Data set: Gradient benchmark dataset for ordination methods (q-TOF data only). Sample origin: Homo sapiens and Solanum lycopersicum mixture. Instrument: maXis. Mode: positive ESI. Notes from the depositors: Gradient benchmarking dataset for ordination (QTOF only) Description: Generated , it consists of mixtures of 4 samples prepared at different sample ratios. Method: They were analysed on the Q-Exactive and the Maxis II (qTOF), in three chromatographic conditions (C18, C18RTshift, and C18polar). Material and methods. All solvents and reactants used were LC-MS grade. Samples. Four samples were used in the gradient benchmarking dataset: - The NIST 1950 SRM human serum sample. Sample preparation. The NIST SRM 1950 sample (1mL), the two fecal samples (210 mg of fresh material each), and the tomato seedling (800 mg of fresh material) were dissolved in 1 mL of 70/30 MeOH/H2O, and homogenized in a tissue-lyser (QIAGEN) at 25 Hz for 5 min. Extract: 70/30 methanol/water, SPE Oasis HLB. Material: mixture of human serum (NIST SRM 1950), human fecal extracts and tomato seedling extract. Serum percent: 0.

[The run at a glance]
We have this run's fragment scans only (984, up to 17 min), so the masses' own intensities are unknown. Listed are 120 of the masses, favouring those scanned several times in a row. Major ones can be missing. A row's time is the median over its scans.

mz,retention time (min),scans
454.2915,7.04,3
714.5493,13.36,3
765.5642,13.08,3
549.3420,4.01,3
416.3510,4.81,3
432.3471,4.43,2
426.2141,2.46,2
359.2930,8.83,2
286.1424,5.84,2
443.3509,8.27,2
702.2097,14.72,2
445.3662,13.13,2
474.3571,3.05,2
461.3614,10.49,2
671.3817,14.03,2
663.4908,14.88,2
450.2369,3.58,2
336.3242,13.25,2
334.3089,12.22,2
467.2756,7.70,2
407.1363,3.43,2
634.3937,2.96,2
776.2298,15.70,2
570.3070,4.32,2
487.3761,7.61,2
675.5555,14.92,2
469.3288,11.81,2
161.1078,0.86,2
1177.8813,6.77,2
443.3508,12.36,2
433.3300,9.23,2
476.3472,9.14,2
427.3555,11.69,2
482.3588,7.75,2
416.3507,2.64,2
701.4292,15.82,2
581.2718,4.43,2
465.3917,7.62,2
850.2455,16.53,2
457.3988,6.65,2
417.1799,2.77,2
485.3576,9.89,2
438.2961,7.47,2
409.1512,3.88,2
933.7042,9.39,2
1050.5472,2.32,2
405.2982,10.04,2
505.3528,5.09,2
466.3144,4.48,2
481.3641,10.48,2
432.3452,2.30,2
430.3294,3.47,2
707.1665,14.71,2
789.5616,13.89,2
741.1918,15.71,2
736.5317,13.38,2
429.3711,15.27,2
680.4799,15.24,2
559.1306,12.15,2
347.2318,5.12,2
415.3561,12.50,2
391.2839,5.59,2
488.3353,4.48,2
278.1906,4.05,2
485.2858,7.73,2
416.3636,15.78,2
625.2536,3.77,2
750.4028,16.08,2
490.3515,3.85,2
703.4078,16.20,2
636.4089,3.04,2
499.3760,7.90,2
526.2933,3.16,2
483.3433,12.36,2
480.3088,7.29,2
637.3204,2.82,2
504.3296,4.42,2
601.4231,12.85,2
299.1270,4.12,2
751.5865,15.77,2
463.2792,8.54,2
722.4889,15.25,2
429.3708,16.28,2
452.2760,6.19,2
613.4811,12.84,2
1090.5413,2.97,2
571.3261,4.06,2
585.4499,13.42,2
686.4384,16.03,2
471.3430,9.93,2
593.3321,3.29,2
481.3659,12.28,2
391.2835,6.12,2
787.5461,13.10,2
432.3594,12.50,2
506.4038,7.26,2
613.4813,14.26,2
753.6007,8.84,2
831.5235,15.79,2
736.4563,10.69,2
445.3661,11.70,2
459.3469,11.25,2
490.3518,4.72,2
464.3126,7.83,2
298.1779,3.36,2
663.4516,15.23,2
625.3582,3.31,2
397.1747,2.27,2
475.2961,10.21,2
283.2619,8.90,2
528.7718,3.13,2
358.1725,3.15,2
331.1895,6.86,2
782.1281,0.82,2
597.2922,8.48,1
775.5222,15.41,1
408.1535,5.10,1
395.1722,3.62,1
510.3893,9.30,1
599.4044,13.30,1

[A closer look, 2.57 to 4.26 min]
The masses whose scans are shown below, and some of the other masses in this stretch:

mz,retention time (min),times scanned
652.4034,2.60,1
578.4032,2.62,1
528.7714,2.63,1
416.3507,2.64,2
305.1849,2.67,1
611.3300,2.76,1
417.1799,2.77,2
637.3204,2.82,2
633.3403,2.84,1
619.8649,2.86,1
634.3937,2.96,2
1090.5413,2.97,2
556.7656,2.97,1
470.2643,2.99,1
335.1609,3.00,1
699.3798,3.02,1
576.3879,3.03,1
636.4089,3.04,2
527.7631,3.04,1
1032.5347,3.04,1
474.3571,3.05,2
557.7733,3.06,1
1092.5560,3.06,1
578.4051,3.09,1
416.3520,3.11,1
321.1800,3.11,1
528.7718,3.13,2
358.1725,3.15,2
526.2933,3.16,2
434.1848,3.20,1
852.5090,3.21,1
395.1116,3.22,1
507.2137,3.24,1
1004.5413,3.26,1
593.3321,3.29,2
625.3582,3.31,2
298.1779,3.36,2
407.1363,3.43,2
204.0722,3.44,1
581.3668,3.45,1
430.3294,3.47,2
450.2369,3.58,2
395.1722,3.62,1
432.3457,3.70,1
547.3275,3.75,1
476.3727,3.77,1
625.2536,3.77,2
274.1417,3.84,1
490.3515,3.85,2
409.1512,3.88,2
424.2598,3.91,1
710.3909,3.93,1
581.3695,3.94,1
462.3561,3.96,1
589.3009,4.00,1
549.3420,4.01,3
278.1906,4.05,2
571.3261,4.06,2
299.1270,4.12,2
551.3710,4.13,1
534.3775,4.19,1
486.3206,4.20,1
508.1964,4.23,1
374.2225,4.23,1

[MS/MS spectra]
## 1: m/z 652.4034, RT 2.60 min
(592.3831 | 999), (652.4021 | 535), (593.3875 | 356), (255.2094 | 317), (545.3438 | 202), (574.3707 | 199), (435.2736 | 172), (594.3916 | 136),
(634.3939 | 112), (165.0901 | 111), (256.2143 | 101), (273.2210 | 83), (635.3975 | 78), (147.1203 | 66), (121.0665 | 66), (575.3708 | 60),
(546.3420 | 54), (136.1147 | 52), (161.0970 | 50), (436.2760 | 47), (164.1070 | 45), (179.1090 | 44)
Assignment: Ion C35H58NO10+, likely [M+H]+ of C35H57NO10; structure open. Confidence 0.85.
Fragment ions:
- m/z 164.1070 C10H14NO+
- m/z 165.0901 C10H13O2+
- m/z 255.2094 C19H27+
- m/z 273.2210 C19H29O+
- m/z 435.2736 C25H39O6+
- m/z 545.3438 C32H49O7+
- m/z 546.3420 C31H48NO7+
- m/z 592.3831 C33H54NO8+ loss of C2H4O2
- m/z 634.3939 C35H56NO9+ loss of H2O
- m/z 652.4021 C35H58NO10+ (precursor)
Chance of each structure for C35H57NO10 [M+H]+:
- CC(=O)OC1CC(CO)CNC12OC1CC3C4CCC5CC(OC6OC(CO)C(O)C(O)C6O)CCC5(C)C4CCC3(C)C1C2C (in silico): 21%
- other: 79%

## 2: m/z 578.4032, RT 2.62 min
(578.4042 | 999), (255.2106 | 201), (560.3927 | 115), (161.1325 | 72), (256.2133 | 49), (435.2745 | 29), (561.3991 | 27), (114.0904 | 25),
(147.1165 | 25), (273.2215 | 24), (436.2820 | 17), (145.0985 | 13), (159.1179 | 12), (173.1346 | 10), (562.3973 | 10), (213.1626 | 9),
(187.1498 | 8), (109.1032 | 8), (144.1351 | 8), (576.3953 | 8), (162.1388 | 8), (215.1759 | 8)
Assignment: [M+H]+ of C33H55NO7; a weak lead is CC1CCC2(NC1)OC1CC3C4CCC5CC(OC6OC(CO)C(O)C(O)C6O)CCC5(C)C4CCC3(C)C1C2C or something close to it. Confidence 0.52.
Fragment ions:
- m/z 114.0904 C6H12NO+
- m/z 147.1165 C11H15+
- m/z 161.1325 C12H17+
- m/z 213.1626 C16H21+
- m/z 255.2106 C19H27+
- m/z 273.2215 C19H29O+
- m/z 435.2745 C25H39O6+
- m/z 560.3927 C33H54NO6+ loss of H2O
- m/z 561.3991 C33H55NO6+•
- m/z 578.4042 C33H56NO7+ (precursor)
Chance of each structure for C33H55NO7 [M+H]+:
- CC1CCC2(NC1)OC1CC3C4CCC5CC(OC6OC(CO)C(O)C(O)C6O)CCC5(C)C4CCC3(C)C1C2C: 41%
- other: 59%

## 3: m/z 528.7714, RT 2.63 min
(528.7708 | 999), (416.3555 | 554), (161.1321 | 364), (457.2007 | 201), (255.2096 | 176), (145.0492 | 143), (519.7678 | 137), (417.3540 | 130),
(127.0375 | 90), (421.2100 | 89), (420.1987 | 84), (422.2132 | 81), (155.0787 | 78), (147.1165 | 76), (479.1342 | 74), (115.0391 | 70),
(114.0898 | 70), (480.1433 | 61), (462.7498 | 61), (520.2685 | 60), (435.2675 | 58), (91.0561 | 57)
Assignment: By mass alone: 161.1321 C12H17+, 147.1165 C11H15+, 115.0391 C5H7O3+.

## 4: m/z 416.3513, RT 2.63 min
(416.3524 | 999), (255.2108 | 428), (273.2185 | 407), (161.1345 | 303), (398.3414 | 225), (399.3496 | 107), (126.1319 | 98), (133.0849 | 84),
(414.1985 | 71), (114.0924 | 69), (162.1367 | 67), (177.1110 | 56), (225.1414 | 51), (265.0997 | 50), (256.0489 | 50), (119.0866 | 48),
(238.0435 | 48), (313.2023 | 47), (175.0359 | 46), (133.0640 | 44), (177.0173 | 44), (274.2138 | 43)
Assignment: Tentatively Tomatidine, CC1CCC2(NC1)OC1CC3C4CCC5CC(O)CCC5(C)C4CCC3(C)C1C2C (C27H45NO2, [M+H]+).

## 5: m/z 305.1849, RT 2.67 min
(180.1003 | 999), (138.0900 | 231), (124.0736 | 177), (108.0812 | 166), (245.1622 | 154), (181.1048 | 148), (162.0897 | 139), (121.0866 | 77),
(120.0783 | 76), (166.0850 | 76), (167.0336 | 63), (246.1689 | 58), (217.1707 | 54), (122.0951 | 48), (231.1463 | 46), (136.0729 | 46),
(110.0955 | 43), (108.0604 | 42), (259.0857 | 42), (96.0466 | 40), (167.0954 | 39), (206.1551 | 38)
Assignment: By mass alone: 121.0866 C5H13O3+, 108.0812 C7H10N+.

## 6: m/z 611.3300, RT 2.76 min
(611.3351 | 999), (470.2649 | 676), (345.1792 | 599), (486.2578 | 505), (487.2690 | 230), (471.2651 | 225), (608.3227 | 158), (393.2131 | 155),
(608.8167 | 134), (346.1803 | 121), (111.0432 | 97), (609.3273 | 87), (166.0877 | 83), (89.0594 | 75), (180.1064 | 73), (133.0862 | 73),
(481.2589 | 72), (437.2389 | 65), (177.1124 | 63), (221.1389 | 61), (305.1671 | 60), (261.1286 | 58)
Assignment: By mass alone: 133.0862 C6H13O3+, 89.0594 C4H9O2+.

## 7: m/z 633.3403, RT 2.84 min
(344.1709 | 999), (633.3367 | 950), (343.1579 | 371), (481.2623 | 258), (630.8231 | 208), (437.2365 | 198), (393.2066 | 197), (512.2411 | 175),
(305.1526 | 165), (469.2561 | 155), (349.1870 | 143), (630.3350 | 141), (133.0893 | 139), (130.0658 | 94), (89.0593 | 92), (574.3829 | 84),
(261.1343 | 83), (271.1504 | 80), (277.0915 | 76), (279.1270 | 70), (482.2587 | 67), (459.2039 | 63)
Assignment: By mass alone: 130.0658 C9H8N+, 89.0593 C4H9O2+.

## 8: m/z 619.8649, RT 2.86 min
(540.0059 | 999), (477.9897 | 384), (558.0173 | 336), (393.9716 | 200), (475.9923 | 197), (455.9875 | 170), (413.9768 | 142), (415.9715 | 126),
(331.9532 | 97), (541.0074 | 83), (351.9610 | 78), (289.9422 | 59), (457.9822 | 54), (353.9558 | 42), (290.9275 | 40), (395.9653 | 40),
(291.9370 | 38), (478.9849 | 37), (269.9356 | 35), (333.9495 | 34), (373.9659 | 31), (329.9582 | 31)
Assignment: Reads as inorganic or metal-containing ion. Confidence 0.80.

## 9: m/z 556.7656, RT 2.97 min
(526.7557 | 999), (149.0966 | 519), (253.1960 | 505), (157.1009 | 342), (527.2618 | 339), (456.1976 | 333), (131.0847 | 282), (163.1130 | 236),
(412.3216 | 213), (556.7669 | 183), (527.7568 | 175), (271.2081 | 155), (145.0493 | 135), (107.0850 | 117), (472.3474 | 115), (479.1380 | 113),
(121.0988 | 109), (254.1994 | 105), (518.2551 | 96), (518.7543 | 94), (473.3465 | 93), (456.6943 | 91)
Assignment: Precursor loses CH2O to 526.7557. By mass alone: 157.1009 C12H13+, 149.0966 C10H13O+, 131.0847 C10H11+, 107.0850 C8H11+.

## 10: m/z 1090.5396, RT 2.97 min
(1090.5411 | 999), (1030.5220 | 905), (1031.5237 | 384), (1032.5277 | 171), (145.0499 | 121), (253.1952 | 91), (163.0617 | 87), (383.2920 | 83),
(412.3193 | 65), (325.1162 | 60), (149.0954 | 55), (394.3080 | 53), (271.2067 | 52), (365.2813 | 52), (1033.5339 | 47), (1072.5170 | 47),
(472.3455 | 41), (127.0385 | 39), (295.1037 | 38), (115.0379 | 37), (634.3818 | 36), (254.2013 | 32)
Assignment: Ion C52H84NO23+, likely [M+H]+ of C52H83NO23; structure open. Confidence 0.81.
Fragment ions:
- m/z 115.0379 C5H7O3+
- m/z 127.0385 C6H7O3+
- m/z 145.0499 C6H9O4+
- m/z 149.0954 C10H13O+
- m/z 253.1952 C19H25+
- m/z 271.2067 C19H27O+
- m/z 295.1037 C11H19O9+
- m/z 365.2813 C26H37O+
- m/z 383.2920 C26H39O2+
- m/z 394.3080 C27H40NO+
- m/z 412.3193 C27H42NO2+
- m/z 1030.5220 C50H80NO21+ loss of C2H4O2
- m/z 1090.5411 C52H84NO23+ (precursor)
Chance of each structure for C52H83NO23 [M+H]+:
- CC(=O)OC1CC(C)CNC12OC1CC3C4CC=C5CC(OC6OC(CO)C(OC7OC(CO)C(O)C(OC8OCC(O)C(O)C8O)C7OC7OC(CO)C(O)C(O)C7O)C(O)C6O)CCC5(C)C4CCC3(C)C1C2C (in silico): 20%
- other: 80%

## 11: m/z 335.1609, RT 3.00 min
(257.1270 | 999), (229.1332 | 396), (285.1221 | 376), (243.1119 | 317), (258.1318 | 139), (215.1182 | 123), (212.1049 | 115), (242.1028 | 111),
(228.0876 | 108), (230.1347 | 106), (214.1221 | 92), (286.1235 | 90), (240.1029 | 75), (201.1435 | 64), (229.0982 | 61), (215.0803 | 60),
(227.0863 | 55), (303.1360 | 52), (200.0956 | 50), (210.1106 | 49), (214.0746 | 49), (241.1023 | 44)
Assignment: Ion C17H23N2O5+, likely [M+H]+ of C17H22N2O5; structure open. Confidence 0.94.
Fragment ions:
- m/z 212.1049 C11H16O4+•
- m/z 214.1221 C14H16NO+
- m/z 215.0803 C12H11N2O2+
- m/z 215.1182 C13H15N2O+
- m/z 228.0876 C10H14NO5+
- m/z 229.1332 C14H17N2O+
- m/z 240.1029 C15H14NO2+
- m/z 242.1028 C11H16NO5+ loss of C6H7N
- m/z 243.1119 C14H15N2O2+ loss of C3H8O3
- m/z 257.1270 C15H17N2O2+ loss of C2H6O3
- m/z 285.1221 C16H17N2O3+

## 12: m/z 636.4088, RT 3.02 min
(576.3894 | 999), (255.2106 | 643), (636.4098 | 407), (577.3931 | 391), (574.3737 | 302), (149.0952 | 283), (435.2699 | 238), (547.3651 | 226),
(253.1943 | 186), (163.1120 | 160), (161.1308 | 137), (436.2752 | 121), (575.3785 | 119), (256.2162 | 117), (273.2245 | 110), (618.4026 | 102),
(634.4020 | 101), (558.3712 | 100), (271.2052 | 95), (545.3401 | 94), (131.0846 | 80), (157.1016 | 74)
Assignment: Ion C35H58NO9+, likely [M+H]+ of C35H57NO9; structure open. Confidence 0.88.
Fragment ions:
- m/z 131.0846 C10H11+
- m/z 149.0952 C10H13O+
- m/z 157.1016 C12H13+
- m/z 163.1120 C11H15O+
- m/z 253.1943 C19H25+
- m/z 255.2106 C19H27+
- m/z 271.2052 C19H27O+
- m/z 574.3737 C33H52NO7+ loss of C2H6O2
- m/z 576.3894 C33H54NO7+ loss of C2H4O2
- m/z 618.4026 C35H56NO8+ loss of H2O
- m/z 636.4098 C35H58NO9+ (precursor)
Chance of each structure for C35H57NO9 [M+H]+:
- CC(=O)OC1CC(C)CNC12OC1CC3C4CCC5CC(OC6OC(CO)C(O)C(O)C6O)CCC5(C)C4CCC3(C)C1C2C (in silico): 9%
- CC(=O)OC1CC2C3CC=C4CC(OC5OC(CO)C(O)C(O)C5O)CCC4(C)C3CCC2(C)C1C(C)(O)C1CCC(C)CN1 (in silico): 6%
- other: 85%

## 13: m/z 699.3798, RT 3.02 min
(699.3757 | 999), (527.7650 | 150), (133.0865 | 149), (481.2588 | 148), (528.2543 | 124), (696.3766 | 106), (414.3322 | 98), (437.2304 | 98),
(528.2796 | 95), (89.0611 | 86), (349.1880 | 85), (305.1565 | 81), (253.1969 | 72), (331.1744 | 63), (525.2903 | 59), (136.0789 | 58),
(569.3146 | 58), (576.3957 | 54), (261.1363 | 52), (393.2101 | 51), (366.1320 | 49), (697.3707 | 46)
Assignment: By mass alone: 133.0865 C6H13O3+. Often a marker: 133.0865 (polyethylene glycol unit); isomers are possible.

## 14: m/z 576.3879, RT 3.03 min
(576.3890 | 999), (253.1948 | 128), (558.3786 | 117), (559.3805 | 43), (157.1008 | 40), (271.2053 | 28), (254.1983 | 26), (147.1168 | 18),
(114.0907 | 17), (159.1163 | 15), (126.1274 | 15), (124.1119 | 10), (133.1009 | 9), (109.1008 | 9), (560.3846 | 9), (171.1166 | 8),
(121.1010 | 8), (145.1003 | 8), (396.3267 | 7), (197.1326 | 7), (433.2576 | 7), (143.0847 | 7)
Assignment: [M+H]+ of C33H53NO7; a weak lead is 3beta-{O-glucopyranosyloxy}-22alphaN-spirosol-5-ene, CC1CCC2(NC1)OC1CC3C4CC=C5CC(OC6OC(CO)C(O)C(O)C6O)CCC5(C)C4CCC3(C)C1C2C or something close to it. Confidence 0.57. Class: Steroids and steroid derivatives.
Fragment ions:
- m/z 109.1008 C8H13+
- m/z 114.0907 C6H12NO+
- m/z 121.1010 C9H13+
- m/z 124.1119 C8H14N+
- m/z 126.1274 C8H16N+
- m/z 133.1009 C10H13+
- m/z 143.0847 C11H11+
- m/z 145.1003 C11H13+
- m/z 147.1168 C11H15+
- m/z 157.1008 C12H13+
- m/z 159.1163 C12H15+
- m/z 171.1166 C13H15+
- m/z 197.1326 C15H17+
- m/z 253.1948 C19H25+
- m/z 271.2053 C19H27O+
- m/z 396.3267 C27H42NO+
- m/z 433.2576 C25H37O6+
- m/z 558.3786 C33H52NO6+ loss of H2O
- m/z 576.3890 C33H54NO7+ (precursor)

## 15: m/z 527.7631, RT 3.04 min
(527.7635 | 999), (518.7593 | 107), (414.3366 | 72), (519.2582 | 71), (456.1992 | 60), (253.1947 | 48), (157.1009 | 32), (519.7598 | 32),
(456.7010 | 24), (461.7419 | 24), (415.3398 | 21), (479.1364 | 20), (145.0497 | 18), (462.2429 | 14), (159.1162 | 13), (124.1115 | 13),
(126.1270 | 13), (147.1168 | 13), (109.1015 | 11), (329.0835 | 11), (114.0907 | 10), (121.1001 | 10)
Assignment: By mass alone: 159.1162 C12H15+, 157.1009 C12H13+, 147.1168 C11H15+, 126.1270 C8H16N+, 124.1115 C8H14N+, 109.1015 C8H13+.

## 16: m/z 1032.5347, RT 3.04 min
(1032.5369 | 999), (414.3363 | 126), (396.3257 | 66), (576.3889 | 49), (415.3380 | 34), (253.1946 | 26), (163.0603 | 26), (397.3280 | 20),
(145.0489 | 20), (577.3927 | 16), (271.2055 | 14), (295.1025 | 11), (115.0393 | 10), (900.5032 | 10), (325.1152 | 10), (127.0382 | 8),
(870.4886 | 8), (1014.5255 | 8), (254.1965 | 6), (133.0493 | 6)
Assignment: Ion C50H82NO21+, likely [M+H]+ of C50H81NO21; structure open. Confidence 0.91.
Fragment ions:
- m/z 115.0393 C5H7O3+
- m/z 127.0382 C6H7O3+
- m/z 133.0493 C5H9O4+
- m/z 145.0489 C6H9O4+
- m/z 163.0603 C6H11O5+
- m/z 253.1946 C19H25+
- m/z 271.2055 C19H27O+
- m/z 295.1025 C11H19O9+
- m/z 396.3257 C27H42NO+
- m/z 414.3363 C27H44NO2+
- m/z 576.3889 C33H54NO7+
- m/z 1014.5255 C50H80NO20+ loss of H2O
- m/z 1032.5369 C50H82NO21+ (precursor)
Chance of each structure for C50H81NO21 [M+H]+:
- Dehydrotomatine, CC1CCC2(NC1)OC1CC3C4CC=C5CC(OC6OC(CO)C(OC7OC(CO)C(O)C(OC8OCC(O)C(O)C8O)C7OC7OC(CO)C(O)C(O)C7O)C(O)C6O)CCC5(C)C4CCC3(C)C1C2C: 29%
- CC1CCC2(C)C(=NC1)OC1CC3C4CCC5CC(OC6OC(CO)C(OC7OC(CO)C(O)C(OC8OCC(O)C(O)C8O)C7OC7OC(CO)C(O)C(O)C7O)C(O)C6O)CCC5(C)C4CCC3(C)C12: 9%
- CC1CC(O)C2C(C)C3C(CC4C5CC=C6CC(OC7OC(CO)C(OC8OC(CO)C(O)C(OC9OCC(O)C(O)C9O)C8OC8OC(CO)C(O)C(O)C8O)C(O)C7O)CCC6(C)C5CCC43C)N2C1: 6%
- other: 56%

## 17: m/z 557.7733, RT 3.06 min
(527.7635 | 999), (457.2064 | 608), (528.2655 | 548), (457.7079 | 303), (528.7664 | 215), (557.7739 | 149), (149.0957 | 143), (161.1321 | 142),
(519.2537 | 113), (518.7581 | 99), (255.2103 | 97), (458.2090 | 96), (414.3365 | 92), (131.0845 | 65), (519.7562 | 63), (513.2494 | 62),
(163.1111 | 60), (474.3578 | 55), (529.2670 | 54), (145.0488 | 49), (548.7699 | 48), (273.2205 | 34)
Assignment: Precursor loses CH2O to 527.7635. By mass alone: 161.1321 C12H17+, 131.0845 C10H11+.

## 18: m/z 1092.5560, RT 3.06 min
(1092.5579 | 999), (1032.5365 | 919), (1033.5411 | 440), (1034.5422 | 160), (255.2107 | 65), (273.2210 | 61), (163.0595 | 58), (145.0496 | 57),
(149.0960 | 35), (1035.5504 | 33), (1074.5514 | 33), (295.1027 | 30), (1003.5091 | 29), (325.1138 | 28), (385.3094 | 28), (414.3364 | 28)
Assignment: Ion formula probably C52H86NO23+. Confidence 0.53.
Fragment ions:
- m/z 145.0496 C6H9O4+
- m/z 163.0595 C6H11O5+
- m/z 255.2107 C19H27+
- m/z 273.2210 C19H29O+
- m/z 1032.5365 C50H82NO21+ loss of C2H4O2
- m/z 1092.5579 C52H86NO23+ (precursor)
Chance of each structure for C52H85NO23 [M+H]+:
- CC(=O)OC1CC(C)CNC12OC1CC3C4CCC5CC(OC6OC(CO)C(OC7OC(CO)C(O)C(OC8OCC(O)C(O)C8O)C7OC7OC(CO)C(O)C(O)C7O)C(O)C6O)CCC5(C)C4CCC3(C)C1C2C: 23%
- other: 77%

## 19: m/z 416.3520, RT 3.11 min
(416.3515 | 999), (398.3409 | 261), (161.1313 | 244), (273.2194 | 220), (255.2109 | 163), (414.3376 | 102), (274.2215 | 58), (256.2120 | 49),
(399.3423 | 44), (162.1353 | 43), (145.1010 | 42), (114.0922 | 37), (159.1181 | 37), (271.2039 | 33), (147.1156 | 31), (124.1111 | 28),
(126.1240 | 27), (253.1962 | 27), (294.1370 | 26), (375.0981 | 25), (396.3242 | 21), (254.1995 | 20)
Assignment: Ion formula C27H46NO2+; adduct and structure open. Possibly formed in the source. Confidence 0.93.
Fragment ions:
- m/z 124.1111 C8H14N+
- m/z 145.1010 C11H13+
- m/z 161.1313 C12H17+
- m/z 255.2109 C19H27+
- m/z 271.2039 C19H27O+
- m/z 273.2194 C19H29O+
- m/z 398.3409 C27H44NO+ loss of H2O
- m/z 416.3515 C27H46NO2+ (precursor)

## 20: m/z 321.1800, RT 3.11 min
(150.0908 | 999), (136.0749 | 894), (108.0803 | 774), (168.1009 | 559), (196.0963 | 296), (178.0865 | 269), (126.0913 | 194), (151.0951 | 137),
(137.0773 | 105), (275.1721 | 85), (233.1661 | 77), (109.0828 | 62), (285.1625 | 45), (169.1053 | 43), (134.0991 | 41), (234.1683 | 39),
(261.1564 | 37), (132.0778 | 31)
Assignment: Ion C17H25N2O4+, likely [M+H]+ of C17H24N2O4; structure open. Confidence 0.89.
Fragment ions:
- m/z 108.0803 C7H10N+
- m/z 126.0913 C7H12NO+
- m/z 136.0749 C8H10NO+
- m/z 150.0908 C9H12NO+
- m/z 168.1009 C9H14NO2+
- m/z 178.0865 C10H12NO2+
- m/z 196.0963 C10H14NO3+

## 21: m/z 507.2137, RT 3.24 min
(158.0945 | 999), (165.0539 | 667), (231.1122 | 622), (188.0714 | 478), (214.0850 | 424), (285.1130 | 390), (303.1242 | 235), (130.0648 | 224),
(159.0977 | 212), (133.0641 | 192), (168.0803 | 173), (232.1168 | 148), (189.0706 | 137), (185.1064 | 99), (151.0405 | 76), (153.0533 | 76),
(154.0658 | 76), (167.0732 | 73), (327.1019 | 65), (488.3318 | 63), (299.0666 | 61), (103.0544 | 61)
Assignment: By mass alone: 154.0658 C11H8N+, 130.0648 C9H8N+, 103.0544 C8H7+. Often a marker: 130.0648 (indole methylene); isomers are possible.

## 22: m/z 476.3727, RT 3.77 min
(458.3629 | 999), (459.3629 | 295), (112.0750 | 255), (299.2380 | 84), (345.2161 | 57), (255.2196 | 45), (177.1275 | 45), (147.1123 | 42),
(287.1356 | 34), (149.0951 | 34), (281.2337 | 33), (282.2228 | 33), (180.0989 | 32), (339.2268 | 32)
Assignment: Ion formula C29H50NO4+; adduct and structure open. Confidence 0.98.
Fragment ions:
- m/z 112.0750 C6H10NO+
- m/z 177.1275 C12H17O+
- m/z 299.2380 C21H31O+
- m/z 458.3629 C29H48NO3+ loss of H2O

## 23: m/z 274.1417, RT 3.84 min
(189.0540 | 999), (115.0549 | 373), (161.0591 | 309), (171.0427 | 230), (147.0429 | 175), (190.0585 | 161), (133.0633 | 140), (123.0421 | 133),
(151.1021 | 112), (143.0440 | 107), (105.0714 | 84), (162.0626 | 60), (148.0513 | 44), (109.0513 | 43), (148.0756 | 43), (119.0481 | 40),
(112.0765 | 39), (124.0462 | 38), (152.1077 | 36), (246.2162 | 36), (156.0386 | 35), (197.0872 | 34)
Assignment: Candidate ion formulas, none certain: C16H20NO3+, score 0.38.

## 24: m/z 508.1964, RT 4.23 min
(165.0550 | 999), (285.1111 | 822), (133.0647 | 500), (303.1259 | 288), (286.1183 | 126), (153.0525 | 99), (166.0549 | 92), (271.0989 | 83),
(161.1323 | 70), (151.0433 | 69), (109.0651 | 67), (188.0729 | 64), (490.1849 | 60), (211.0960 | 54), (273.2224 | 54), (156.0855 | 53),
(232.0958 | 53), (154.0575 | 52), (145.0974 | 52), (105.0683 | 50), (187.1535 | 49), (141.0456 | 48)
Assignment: By mass alone: 161.1323 C12H17+, 109.0651 C7H9O+.

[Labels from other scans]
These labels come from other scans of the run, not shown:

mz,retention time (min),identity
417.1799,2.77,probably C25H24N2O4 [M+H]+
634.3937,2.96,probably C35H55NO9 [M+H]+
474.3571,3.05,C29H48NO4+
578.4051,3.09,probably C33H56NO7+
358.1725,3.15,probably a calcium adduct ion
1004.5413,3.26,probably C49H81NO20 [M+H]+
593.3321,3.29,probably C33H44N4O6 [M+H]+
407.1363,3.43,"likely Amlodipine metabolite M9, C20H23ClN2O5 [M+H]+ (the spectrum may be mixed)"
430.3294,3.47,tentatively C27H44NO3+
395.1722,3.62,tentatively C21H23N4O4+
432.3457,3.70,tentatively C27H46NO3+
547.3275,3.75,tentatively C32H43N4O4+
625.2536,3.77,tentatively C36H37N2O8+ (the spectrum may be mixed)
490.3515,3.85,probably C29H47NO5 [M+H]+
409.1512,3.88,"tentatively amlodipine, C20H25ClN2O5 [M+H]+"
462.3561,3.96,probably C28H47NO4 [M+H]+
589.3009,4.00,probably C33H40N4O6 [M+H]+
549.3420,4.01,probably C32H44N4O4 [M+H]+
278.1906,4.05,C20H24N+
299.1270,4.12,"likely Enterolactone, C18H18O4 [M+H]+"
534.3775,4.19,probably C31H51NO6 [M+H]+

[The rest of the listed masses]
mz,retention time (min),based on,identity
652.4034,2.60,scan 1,probably C35H57NO10 [M+H]+
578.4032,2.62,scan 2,"tentatively CC1CCC2(NC1)OC1CC3C4CCC5CC(OC6OC(CO)C(O)C(O)C6O)CCC5(C)C4CCC3(C)C1C2C or an isomer, C33H55NO7 [M+H]+"
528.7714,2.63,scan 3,unlabelled
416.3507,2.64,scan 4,"tentatively Tomatidine, C27H45NO2 [M+H]+"
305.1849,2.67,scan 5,unlabelled
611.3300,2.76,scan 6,unlabelled
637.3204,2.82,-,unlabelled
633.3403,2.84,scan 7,unlabelled
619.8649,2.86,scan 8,probably an inorganic or metal-containing ion
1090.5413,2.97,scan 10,probably C52H83NO23 [M+H]+
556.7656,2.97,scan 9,unlabelled
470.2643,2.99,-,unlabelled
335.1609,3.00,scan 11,probably C17H22N2O5 [M+H]+
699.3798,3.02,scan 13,unlabelled
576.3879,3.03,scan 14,"tentatively 3beta-{O-glucopyranosyloxy}-22alphaN-spirosol-5-ene or an isomer, C33H53NO7 [M+H]+"
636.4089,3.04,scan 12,probably C35H57NO9 [M+H]+
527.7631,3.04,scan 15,unlabelled
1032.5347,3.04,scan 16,probably C50H81NO21 [M+H]+
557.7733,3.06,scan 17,unlabelled
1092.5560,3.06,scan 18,tentatively C52H86NO23+
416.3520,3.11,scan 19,probably C27H46NO2+
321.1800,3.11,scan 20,probably C17H24N2O4 [M+H]+
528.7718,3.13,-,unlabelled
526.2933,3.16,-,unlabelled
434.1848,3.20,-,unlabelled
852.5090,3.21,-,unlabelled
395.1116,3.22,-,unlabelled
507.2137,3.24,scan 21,unlabelled
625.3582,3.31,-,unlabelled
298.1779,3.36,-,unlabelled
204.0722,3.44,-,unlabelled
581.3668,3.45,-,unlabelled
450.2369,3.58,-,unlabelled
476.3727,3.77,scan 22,C29H50NO4+
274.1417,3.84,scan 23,unlabelled
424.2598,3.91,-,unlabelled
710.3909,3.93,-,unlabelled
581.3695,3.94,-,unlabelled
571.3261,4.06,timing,probably [M+Na]+ of the molecule that gives 549.3420 (C32H44N4O4)
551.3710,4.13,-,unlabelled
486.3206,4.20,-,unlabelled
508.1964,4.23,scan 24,unlabelled
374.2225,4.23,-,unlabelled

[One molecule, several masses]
- At 4.01 min, 2 masses probably come from one molecule, C32H44N4O4: 549.3420 [M+H]+ and 571.3261 [M+Na]+.